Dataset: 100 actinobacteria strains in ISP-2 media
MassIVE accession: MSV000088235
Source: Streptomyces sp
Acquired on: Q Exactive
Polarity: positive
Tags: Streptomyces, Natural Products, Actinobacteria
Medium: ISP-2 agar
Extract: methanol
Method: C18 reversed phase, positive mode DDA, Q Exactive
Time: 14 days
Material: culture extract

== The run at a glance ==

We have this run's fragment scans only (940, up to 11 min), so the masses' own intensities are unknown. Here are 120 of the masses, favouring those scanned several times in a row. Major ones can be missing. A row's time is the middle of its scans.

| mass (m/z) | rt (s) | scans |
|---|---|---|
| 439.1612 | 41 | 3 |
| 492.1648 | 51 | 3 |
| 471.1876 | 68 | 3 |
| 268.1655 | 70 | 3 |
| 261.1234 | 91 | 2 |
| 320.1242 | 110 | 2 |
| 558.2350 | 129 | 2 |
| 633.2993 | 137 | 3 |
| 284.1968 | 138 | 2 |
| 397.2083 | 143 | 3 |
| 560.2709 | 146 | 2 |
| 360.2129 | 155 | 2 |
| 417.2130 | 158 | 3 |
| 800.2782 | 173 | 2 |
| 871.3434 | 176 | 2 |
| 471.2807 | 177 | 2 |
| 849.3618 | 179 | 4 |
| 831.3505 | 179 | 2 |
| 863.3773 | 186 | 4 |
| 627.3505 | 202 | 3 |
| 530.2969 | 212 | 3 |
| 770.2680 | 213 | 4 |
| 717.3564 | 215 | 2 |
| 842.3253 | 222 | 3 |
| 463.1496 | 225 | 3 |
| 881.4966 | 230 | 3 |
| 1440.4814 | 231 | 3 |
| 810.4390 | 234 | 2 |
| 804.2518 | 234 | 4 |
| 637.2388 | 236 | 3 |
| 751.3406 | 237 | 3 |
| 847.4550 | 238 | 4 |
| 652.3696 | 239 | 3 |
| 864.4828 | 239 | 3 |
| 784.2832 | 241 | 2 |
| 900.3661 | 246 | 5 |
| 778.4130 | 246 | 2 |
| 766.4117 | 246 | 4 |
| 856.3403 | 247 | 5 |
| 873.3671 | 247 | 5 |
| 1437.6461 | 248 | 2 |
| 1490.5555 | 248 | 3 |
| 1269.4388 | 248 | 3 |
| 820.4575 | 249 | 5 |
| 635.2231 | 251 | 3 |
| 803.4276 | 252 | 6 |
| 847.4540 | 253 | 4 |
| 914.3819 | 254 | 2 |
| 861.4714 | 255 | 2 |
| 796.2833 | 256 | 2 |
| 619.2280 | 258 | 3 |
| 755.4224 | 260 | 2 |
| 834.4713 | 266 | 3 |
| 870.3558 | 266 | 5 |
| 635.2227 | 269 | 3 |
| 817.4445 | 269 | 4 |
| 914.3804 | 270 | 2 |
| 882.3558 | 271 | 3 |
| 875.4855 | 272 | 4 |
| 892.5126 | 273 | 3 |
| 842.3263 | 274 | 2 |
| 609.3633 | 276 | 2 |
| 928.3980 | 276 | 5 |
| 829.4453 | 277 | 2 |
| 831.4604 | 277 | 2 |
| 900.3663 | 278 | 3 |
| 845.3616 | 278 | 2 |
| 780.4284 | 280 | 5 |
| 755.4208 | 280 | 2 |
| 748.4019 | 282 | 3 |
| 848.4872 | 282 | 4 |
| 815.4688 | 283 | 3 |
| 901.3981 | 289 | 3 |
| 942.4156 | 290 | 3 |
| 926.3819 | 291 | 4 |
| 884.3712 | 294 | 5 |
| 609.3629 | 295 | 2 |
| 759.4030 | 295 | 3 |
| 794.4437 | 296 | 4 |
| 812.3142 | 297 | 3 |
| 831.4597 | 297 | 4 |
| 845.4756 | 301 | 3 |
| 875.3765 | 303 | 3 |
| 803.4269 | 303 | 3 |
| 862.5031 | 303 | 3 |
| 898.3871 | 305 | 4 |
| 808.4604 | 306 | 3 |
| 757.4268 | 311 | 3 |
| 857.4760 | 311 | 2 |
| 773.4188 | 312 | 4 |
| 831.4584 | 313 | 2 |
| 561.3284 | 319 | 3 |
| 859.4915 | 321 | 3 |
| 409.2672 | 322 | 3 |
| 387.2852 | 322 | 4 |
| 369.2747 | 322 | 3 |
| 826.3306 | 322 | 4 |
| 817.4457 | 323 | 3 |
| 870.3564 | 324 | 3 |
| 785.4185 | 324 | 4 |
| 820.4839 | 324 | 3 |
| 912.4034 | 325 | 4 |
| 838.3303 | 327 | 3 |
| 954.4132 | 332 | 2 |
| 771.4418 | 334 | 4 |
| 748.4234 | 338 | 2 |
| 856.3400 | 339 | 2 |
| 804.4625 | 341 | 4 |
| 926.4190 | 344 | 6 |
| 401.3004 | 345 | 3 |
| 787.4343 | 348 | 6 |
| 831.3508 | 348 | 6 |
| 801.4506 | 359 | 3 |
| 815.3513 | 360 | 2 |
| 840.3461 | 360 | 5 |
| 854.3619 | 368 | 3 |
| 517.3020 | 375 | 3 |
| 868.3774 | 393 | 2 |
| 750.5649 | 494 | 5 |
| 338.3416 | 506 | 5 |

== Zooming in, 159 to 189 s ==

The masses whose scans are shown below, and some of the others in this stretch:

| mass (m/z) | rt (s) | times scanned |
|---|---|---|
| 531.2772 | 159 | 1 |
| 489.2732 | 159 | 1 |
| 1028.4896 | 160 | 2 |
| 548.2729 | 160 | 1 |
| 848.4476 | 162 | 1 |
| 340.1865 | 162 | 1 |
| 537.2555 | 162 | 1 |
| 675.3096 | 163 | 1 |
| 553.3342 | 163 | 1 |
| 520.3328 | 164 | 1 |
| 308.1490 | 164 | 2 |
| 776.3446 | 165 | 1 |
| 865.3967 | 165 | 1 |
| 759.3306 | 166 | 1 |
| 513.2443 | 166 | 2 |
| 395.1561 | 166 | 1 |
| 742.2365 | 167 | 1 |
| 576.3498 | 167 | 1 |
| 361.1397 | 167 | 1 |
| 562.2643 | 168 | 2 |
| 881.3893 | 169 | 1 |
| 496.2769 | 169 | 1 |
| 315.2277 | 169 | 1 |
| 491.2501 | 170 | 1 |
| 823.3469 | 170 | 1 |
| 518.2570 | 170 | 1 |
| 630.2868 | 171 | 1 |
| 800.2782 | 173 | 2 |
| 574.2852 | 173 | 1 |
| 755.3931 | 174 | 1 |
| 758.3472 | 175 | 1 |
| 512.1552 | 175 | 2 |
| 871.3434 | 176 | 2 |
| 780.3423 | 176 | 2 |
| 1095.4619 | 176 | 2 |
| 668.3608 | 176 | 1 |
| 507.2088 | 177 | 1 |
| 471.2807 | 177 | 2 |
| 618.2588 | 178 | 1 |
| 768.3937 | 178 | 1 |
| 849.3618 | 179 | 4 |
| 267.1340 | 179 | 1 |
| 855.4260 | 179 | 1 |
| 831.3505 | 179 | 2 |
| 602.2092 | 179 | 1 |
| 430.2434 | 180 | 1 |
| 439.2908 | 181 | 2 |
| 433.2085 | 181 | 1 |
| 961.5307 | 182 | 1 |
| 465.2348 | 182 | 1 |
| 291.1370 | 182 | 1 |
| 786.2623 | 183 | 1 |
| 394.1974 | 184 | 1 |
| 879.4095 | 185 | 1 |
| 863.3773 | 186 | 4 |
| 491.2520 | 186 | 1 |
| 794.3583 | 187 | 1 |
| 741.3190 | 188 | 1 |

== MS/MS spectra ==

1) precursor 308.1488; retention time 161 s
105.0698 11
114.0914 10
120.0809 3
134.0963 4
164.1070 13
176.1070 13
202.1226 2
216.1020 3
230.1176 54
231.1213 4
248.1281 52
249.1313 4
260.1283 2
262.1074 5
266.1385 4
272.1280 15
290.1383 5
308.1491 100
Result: Ion formula C16H22NO5+; adduct and structure open.
Peak assignments:
308.1491 precursor
290.1383 C16H20NO4+ (H2O lost)
272.1280 C16H18NO3+ (2 H2O lost)
266.1385 C14H20NO4+ (C2H2O lost)
262.1074 C14H16NO4+ (C2H6O lost)
248.1281 C14H18NO3+ (C2H4O2 lost)
230.1176 C14H16NO2+ (C2H6O3 lost)
216.1020 C13H14NO2+ (C3H8O3 lost)
176.1070 C11H14NO+ (C5H8O4 lost)
164.1070 C10H14NO+ (C6H8O4 lost)
134.0963 C9H12N+ (C7H10O5 lost)
120.0809 C8H10N+ (C8H12O5 lost)
114.0914 C6H12NO+ (C10H10O4 lost)
105.0698 C8H9+

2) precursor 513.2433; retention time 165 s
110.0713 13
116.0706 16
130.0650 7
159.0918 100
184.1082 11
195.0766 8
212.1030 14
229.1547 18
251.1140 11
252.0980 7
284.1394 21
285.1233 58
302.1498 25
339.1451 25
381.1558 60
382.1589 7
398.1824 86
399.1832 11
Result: C25H33N6O6+; most likely C25H32N6O6 as [M+H]+. No structure assigned. Likely class: Polypeptides.
Peak assignments:
398.1824 C20H24N5O4+ (C5H9NO2 lost)
381.1558 C20H21N4O4+ (C5H12N2O2 lost)
339.1451 C18H19N4O3+ (C7H14N2O3 lost)
302.1498 C16H20N3O3+
285.1233 C16H17N2O3+
284.1394 C16H18N3O2+
252.0980 C11H14N3O4+
251.1140 C11H15N4O3+
229.1547 C11H21N2O3+
212.1030 C9H14N3O3+
195.0766 C9H11N2O3+
184.1082 C8H14N3O2+
159.0918 C10H11N2+
130.0650 C9H8N+
116.0706 C5H10NO2+
110.0713 C5H8N3+

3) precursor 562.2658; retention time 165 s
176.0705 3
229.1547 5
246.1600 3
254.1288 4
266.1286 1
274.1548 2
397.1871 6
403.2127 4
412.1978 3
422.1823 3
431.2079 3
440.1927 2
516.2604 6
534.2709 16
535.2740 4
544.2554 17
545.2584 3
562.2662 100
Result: Best ion formula, uncertain: C30H36N5O6+.
Peak assignments:
562.2662 precursor
544.2554 C30H34N5O5+ (H2O lost)
534.2709 C29H36N5O5+ (CO lost)
516.2604 C29H34N5O4+ (CH2O2 lost)
440.1927 C22H26N5O5+ (C8H10O lost)
431.2079 C25H27N4O3+ (C5H9NO3 lost)
422.1823 C22H24N5O4+ (C8H12O2 lost)
412.1978 C21H26N5O4+ (C9H10O2 lost)
397.1871 C21H25N4O4+ (C9H11NO2 lost)
274.1548 C15H20N3O2+
266.1286 C16H16N3O+
254.1288 C15H16N3O+
246.1600 C14H20N3O+
229.1547 C11H21N2O3+
176.0705 C10H10NO2+

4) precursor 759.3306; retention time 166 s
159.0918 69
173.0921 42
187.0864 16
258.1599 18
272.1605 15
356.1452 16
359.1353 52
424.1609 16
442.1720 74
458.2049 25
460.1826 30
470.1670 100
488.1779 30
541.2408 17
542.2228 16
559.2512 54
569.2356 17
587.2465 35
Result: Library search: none. Formula: undetermined. Low-mass fragments fit 173.0921 C7H13N2O3+, 159.0918 C10H11N2+.

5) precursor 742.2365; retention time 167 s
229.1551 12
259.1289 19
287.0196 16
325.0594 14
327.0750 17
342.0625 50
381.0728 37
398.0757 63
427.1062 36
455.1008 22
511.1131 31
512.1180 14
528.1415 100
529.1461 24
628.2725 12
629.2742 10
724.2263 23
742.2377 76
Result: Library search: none. Formula: undetermined. Losses from the precursor: H2O to 724.2263.

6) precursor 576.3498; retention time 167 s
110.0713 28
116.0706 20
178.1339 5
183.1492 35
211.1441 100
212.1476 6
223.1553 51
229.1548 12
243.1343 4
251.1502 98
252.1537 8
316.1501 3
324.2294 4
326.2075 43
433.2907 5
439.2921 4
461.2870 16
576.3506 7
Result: C28H46N7O6+; most likely C28H45N7O6 as [M+H]+. No structure assigned. Likely class: Polypeptides.
Peak assignments:
576.3506 precursor
461.2870 C23H37N6O4+ (C5H9NO2 lost)
433.2907 C22H37N6O3+ (C6H9NO3 lost)
229.1548 C11H21N2O3+
223.1553 C11H19N4O+
211.1441 C11H19N2O2+
183.1492 C10H19N2O+
178.1339 C10H16N3+
116.0706 C5H10NO2+
110.0713 C5H8N3+
Ranked candidates for C28H45N7O6 [M+H]+:
CC(C)CC(NC(=O)C1CCCN1C(=O)C(CC(C)C)NC(=O)C(N)Cc1cnc[nH]1)C(=O)N1CCCC1C(=O)O: 13%
CCC(C)C(NC(=O)C1CCCN1C(=O)C(NC(=O)C(N)Cc1cnc[nH]1)C(C)CC)C(=O)N1CCCC1C(=O)O (in silico): 4%
CCC(C)C(NC(=O)C(N)Cc1cnc[nH]1)C(=O)N1CCCC1C(=O)NC(CC(C)C)C(=O)N1CCCC1C(=O)O (in silico): 3%
not listed: 80%

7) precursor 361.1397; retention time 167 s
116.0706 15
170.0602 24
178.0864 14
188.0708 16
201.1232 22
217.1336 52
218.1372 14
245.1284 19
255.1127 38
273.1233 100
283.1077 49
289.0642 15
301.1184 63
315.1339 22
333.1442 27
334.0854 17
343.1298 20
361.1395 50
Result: C18H21N2O6+; most likely C18H20N2O6 as [M+H]+. No structure assigned.
Peak assignments:
361.1395 precursor
343.1298 C18H19N2O5+ (H2O lost)
333.1442 C17H21N2O5+ (CO lost)
315.1339 C17H19N2O4+ (CH2O2 lost)
301.1184 C16H17N2O4+ (C2H4O2 lost)
283.1077 C16H15N2O3+ (C2H6O3 lost)
273.1233 C15H17N2O3+ (C3H4O3 lost)
255.1127 C15H15N2O2+ (C3H6O4 lost)
245.1284 C14H17N2O2+ (C4H4O4 lost)
217.1336 C13H17N2O+ (C5H4O5 lost)
188.0708 C11H10NO2+ (C7H11NO4 lost)
178.0864 C10H12NO2+ (C8H9NO4 lost)
170.0602 C11H8NO+ (C7H13NO5 lost)
116.0706 C5H10NO2+

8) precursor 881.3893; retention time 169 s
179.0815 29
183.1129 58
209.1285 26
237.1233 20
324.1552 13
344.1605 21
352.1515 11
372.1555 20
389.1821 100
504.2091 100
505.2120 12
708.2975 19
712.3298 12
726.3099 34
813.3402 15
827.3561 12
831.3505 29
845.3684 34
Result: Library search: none. Formula: undetermined. Losses from the precursor: 2 H2O to 845.3684, 3 H2O to 827.3561.

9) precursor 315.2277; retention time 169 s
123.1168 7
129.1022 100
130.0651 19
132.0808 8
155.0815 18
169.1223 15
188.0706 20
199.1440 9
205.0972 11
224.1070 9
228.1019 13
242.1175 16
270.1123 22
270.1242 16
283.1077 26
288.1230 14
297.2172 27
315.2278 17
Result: Best ion formula, uncertain: C16H31N2O4+.
Peak assignments:
315.2278 precursor
297.2172 C16H29N2O3+ (H2O lost)
199.1440 C10H19N2O2+ (C6H12O2 lost)
169.1223 C10H17O2+ (C6H14N2O2 lost)
155.0815 C7H11N2O2+ (C9H20O2 lost)
132.0808 C9H10N+
130.0651 C9H8N+
129.1022 C6H13N2O+ (C10H18O3 lost)
123.1168 C9H15+ (C7H16N2O4 lost)

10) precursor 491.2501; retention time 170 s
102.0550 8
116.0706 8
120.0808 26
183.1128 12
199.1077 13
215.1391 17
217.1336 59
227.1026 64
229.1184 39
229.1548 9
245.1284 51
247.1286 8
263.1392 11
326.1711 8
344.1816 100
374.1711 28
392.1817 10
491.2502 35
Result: C24H35N4O7+; most likely C24H34N4O7 as [M+H]+. No structure assigned. Likely class: Polypeptides.
Peak assignments:
491.2502 precursor
392.1817 C19H26N3O6+ (C5H9NO lost)
374.1711 C19H24N3O5+ (C5H11NO2 lost)
344.1816 C15H26N3O6+ (C9H9NO lost)
326.1711 C15H24N3O5+ (C9H11NO2 lost)
263.1392 C14H19N2O3+
247.1286 C10H19N2O5+
245.1284 C14H17N2O2+
229.1548 C11H21N2O3+
229.1184 C10H17N2O4+
227.1026 C10H15N2O4+
217.1336 C13H17N2O+
215.1391 C10H19N2O3+
199.1077 C9H15N2O3+
183.1128 C9H15N2O2+
120.0808 C8H10N+
116.0706 C5H10NO2+
102.0550 C4H8NO2+
Ranked candidates for C24H34N4O7 [M+H]+:
CC(C)C(NC(=O)C(CCC(=O)O)NC(=O)C1CCCN1C(=O)C(N)Cc1ccccc1)C(=O)O (in silico): 23%
not listed: 77%

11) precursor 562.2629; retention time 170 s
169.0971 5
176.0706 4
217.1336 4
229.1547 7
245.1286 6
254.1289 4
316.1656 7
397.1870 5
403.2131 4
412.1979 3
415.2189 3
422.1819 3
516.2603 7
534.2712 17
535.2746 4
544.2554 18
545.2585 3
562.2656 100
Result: Best ion formula, uncertain: C30H36N5O6+.
Peak assignments:
562.2656 precursor
544.2554 C30H34N5O5+ (H2O lost)
534.2712 C29H36N5O5+ (CO lost)
516.2603 C29H34N5O4+ (CH2O2 lost)
422.1819 C22H24N5O4+ (C8H12O2 lost)
412.1979 C21H26N5O4+ (C9H10O2 lost)
397.1870 C21H25N4O4+ (C9H11NO2 lost)
316.1656 C17H22N3O3+
254.1289 C15H16N3O+
245.1286 C14H17N2O2+
229.1547 C11H21N2O3+
217.1336 C13H17N2O+
176.0706 C10H10NO2+
169.0971 C8H13N2O2+

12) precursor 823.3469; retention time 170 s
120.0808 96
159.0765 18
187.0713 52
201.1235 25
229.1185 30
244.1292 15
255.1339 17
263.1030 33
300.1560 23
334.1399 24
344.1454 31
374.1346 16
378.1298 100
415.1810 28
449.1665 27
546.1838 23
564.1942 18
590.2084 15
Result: C35H51N8O15+; most likely C35H50N8O15 as [M+H]+. No structure assigned.
Peak assignments:
201.1235 C9H17N2O3+
187.0713 C7H11N2O4+
159.0765 C6H11N2O3+
120.0808 C8H10N+

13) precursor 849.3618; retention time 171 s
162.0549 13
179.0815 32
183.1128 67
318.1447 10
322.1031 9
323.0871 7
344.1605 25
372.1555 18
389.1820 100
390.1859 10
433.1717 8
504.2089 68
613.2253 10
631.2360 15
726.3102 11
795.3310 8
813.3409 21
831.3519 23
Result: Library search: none. Formula: undetermined. Losses from the precursor: H2O to 831.3519, 2 H2O to 813.3409.

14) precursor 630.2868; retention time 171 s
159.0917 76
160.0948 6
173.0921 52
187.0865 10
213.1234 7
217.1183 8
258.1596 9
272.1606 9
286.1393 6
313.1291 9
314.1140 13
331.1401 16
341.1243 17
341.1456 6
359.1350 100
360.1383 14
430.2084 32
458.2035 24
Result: C29H40N7O9+; most likely C29H39N7O9 as [M+H]+. No structure assigned.
Peak assignments:
458.2035 C22H28N5O6+ (C7H12N2O3 lost)
341.1456 C14H21N4O6+
286.1393 C12H20N3O5+
258.1596 C15H20N3O+
217.1183 C9H17N2O4+
213.1234 C10H17N2O3+
187.0865 C11H11N2O+
173.0921 C7H13N2O3+
159.0917 C10H11N2+

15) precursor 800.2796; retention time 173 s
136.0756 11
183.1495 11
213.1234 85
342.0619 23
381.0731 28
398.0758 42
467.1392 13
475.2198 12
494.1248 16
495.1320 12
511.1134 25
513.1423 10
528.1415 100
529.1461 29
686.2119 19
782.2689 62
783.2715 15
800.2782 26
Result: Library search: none. Formula: undetermined. Losses from the precursor: H2O to 782.2689.

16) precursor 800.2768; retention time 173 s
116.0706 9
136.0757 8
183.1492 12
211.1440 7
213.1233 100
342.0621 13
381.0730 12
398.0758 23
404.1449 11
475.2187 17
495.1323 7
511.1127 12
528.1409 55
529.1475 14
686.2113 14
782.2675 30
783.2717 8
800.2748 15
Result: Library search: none. Formula: undetermined. Losses from the precursor: H2O to 782.2675. Low-mass fragments fit 116.0706 C5H10NO2+.

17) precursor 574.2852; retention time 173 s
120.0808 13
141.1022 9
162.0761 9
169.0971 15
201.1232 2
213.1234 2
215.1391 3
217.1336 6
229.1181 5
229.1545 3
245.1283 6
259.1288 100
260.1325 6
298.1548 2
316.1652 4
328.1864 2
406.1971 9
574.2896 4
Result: C28H40N5O8+; most likely C28H39N5O8 as [M+H]+. No structure assigned.
Peak assignments:
574.2896 precursor
406.1971 C20H28N3O6+ (C8H12N2O2 lost)
259.1288 C11H19N2O5+
245.1283 C14H17N2O2+
229.1181 C10H17N2O4+
217.1336 C13H17N2O+
169.0971 C8H13N2O2+
162.0761 C6H12NO4+
141.1022 C7H13N2O+
120.0808 C8H10N+

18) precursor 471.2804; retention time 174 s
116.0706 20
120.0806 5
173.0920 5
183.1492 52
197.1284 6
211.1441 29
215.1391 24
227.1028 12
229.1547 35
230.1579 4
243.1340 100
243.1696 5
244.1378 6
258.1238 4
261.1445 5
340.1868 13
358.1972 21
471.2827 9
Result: Best ion formula, uncertain: C22H39N4O7+. This spectrum alone may not be enough to confirm it.
Peak assignments:
471.2827 precursor
358.1972 C16H28N3O6+ (C6H11NO lost)
340.1868 C16H26N3O5+ (C6H13NO2 lost)
261.1445 C11H21N2O5+
243.1696 C12H23N2O3+
243.1340 C11H19N2O4+
229.1547 C11H21N2O3+
227.1028 C10H15N2O4+
215.1391 C10H19N2O3+
211.1441 C11H19N2O2+
197.1284 C10H17N2O2+
183.1492 C10H19N2O+
173.0920 C7H13N2O3+
120.0806 C8H10N+
116.0706 C5H10NO2+

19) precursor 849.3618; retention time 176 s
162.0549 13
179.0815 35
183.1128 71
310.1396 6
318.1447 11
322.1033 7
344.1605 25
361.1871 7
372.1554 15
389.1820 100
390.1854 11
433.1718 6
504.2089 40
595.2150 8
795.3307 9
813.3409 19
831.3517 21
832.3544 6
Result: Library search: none. Formula: undetermined. Losses from the precursor: H2O to 831.3517, 2 H2O to 813.3409.

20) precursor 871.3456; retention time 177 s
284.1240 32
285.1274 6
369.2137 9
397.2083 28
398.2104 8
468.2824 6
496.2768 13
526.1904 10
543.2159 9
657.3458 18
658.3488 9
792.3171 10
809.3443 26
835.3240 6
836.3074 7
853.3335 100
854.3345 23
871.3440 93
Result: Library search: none. Formula: undetermined. Losses from the precursor: H2O to 853.3335.

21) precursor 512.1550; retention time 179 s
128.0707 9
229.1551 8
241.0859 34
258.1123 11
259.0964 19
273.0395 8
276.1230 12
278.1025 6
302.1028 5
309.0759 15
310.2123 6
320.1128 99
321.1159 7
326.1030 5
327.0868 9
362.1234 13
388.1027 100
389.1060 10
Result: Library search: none. Formula: undetermined. Losses from the precursor: C8H13NO5 to 309.0759. Low-mass fragments fit 128.0707 C6H10NO2+.

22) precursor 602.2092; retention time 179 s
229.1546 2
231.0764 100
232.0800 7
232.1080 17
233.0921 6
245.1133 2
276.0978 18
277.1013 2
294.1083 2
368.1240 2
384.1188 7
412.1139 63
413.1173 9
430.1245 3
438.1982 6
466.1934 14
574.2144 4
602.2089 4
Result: Best ion formula, uncertain: C27H32N5O11+. Another ion of the same compound would help confirm this.
Peak assignments:
602.2089 precursor
466.1934 C20H28N5O8+ (C7H4O3 lost)
438.1982 C19H28N5O7+ (C8H4O4 lost)
412.1139 C20H18N3O7+ (C7H14N2O4 lost)
384.1188 C19H18N3O6+
276.0978 C13H14N3O4+
233.0921 C12H13N2O3+
232.1080 C12H14N3O2+
231.0764 C12H11N2O3+

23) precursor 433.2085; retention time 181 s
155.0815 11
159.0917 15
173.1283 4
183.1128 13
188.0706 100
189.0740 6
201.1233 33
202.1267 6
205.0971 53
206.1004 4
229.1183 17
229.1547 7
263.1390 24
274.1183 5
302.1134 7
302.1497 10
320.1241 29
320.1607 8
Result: [M+H]+ of C21H28N4O6; a weak lead is CC(C)CC(N)C(=O)NC(CC(=O)O)C(=O)NC(Cc1c[nH]c2ccccc12)C(=O)O or something close to it. Likely class: Polypeptides.
Peak assignments:
320.1607 C16H22N3O4+ (C5H7NO2 lost)
320.1241 C15H18N3O5+ (C6H11NO lost)
302.1497 C16H20N3O3+ (C5H9NO3 lost)
302.1134 C15H16N3O4+ (C6H13NO2 lost)
274.1183 C14H16N3O3+ (C7H13NO3 lost)
263.1390 C14H19N2O3+ (C7H10N2O3 lost)
229.1547 C11H21N2O3+
229.1183 C10H17N2O4+
205.0971 C11H13N2O2+
201.1233 C9H17N2O3+
188.0706 C11H10NO2+
183.1128 C9H15N2O2+
159.0917 C10H11N2+
155.0815 C7H11N2O2+

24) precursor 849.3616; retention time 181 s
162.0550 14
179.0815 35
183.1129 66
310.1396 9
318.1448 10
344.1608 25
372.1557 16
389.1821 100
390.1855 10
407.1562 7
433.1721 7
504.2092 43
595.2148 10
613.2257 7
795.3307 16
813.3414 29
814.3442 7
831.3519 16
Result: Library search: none. Formula: undetermined. Losses from the precursor: H2O to 831.3519, 2 H2O to 813.3414, 3 H2O to 795.3307.

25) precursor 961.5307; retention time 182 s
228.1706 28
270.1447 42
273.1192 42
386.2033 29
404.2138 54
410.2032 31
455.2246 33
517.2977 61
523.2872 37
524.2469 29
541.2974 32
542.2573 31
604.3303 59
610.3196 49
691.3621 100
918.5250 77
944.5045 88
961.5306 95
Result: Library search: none. Formula: undetermined. Losses from the precursor: NH3 to 944.5045, HNCO to 918.5250.

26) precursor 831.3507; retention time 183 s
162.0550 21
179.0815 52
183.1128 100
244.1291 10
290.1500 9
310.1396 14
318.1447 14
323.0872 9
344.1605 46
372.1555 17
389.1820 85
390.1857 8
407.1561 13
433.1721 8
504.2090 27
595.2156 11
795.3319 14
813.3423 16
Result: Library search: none. Formula: undetermined. Losses from the precursor: H2O to 813.3423, 2 H2O to 795.3319.

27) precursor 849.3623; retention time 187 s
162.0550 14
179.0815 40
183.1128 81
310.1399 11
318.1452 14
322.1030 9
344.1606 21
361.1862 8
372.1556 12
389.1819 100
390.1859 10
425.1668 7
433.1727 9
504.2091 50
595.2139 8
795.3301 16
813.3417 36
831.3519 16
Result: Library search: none. Formula: undetermined. Losses from the precursor: H2O to 831.3519, 2 H2O to 813.3417, 3 H2O to 795.3301.

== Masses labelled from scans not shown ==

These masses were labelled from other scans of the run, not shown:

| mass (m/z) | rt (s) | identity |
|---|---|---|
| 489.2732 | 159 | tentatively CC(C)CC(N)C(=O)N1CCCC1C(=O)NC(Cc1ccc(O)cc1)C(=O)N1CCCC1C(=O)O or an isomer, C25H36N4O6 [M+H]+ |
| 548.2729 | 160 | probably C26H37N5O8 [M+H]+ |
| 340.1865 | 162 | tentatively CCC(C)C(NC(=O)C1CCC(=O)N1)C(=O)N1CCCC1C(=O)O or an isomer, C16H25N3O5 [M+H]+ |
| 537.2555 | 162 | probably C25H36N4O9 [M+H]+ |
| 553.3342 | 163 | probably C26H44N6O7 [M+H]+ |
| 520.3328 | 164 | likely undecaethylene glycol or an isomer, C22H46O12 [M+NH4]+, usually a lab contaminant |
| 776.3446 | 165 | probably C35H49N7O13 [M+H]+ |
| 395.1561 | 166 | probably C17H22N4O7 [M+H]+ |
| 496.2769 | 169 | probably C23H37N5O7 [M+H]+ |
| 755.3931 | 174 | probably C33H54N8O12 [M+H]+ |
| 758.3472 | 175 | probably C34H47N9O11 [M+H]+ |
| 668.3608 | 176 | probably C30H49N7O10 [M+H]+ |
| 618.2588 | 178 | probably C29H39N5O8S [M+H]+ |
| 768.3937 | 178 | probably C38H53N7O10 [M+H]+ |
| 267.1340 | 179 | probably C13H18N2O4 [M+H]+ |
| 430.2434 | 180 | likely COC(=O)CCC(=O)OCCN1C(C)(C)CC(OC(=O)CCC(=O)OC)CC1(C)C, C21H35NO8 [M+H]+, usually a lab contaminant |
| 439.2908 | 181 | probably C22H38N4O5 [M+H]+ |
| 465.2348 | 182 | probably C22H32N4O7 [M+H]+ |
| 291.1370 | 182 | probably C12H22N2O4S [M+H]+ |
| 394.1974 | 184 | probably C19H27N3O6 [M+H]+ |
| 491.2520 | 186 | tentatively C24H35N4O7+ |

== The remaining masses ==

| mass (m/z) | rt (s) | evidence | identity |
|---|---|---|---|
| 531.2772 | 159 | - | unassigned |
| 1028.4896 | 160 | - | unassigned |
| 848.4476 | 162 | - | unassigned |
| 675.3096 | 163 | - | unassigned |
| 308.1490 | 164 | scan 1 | C16H22NO5+ |
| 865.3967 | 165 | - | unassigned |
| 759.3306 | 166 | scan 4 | unassigned |
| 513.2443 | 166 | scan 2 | probably C25H32N6O6 [M+H]+ |
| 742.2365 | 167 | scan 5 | unassigned |
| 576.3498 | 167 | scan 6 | probably C28H45N7O6 [M+H]+ |
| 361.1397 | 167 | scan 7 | probably C18H20N2O6 [M+H]+ |
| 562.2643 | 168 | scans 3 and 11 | tentatively C30H36N5O6+ |
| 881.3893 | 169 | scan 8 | unassigned |
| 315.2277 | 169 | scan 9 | tentatively C16H31N2O4+ |
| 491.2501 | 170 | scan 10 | probably C24H34N4O7 [M+H]+ |
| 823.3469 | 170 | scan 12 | probably C35H50N8O15 [M+H]+ |
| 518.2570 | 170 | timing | probably [M+Na]+ of the molecule that gives 496.2769 (C23H37N5O7) |
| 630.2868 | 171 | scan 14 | probably C29H39N7O9 [M+H]+ |
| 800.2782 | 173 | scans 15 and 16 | unassigned |
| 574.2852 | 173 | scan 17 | probably C28H39N5O8 [M+H]+ |
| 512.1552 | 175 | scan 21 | unassigned |
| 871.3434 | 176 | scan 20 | unassigned |
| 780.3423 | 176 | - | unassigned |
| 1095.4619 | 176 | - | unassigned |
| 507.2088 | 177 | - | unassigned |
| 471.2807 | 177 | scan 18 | tentatively C22H39N4O7+ |
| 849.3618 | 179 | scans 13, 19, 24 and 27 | unassigned |
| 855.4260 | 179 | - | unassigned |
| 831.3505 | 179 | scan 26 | unassigned |
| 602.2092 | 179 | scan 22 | tentatively C27H32N5O11+ |
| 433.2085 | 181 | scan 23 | tentatively CC(C)CC(N)C(=O)NC(CC(=O)O)C(=O)NC(Cc1c[nH]c2ccccc12)C(=O)O or an isomer, C21H28N4O6 [M+H]+ |
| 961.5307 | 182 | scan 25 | unassigned |
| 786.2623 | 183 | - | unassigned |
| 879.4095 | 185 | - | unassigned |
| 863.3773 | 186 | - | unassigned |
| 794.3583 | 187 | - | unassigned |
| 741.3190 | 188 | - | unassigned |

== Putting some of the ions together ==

- At 169 s, 2 masses probably come from one molecule, C23H37N5O7: 496.2769 [M+H]+ and 518.2570 [M+Na]+.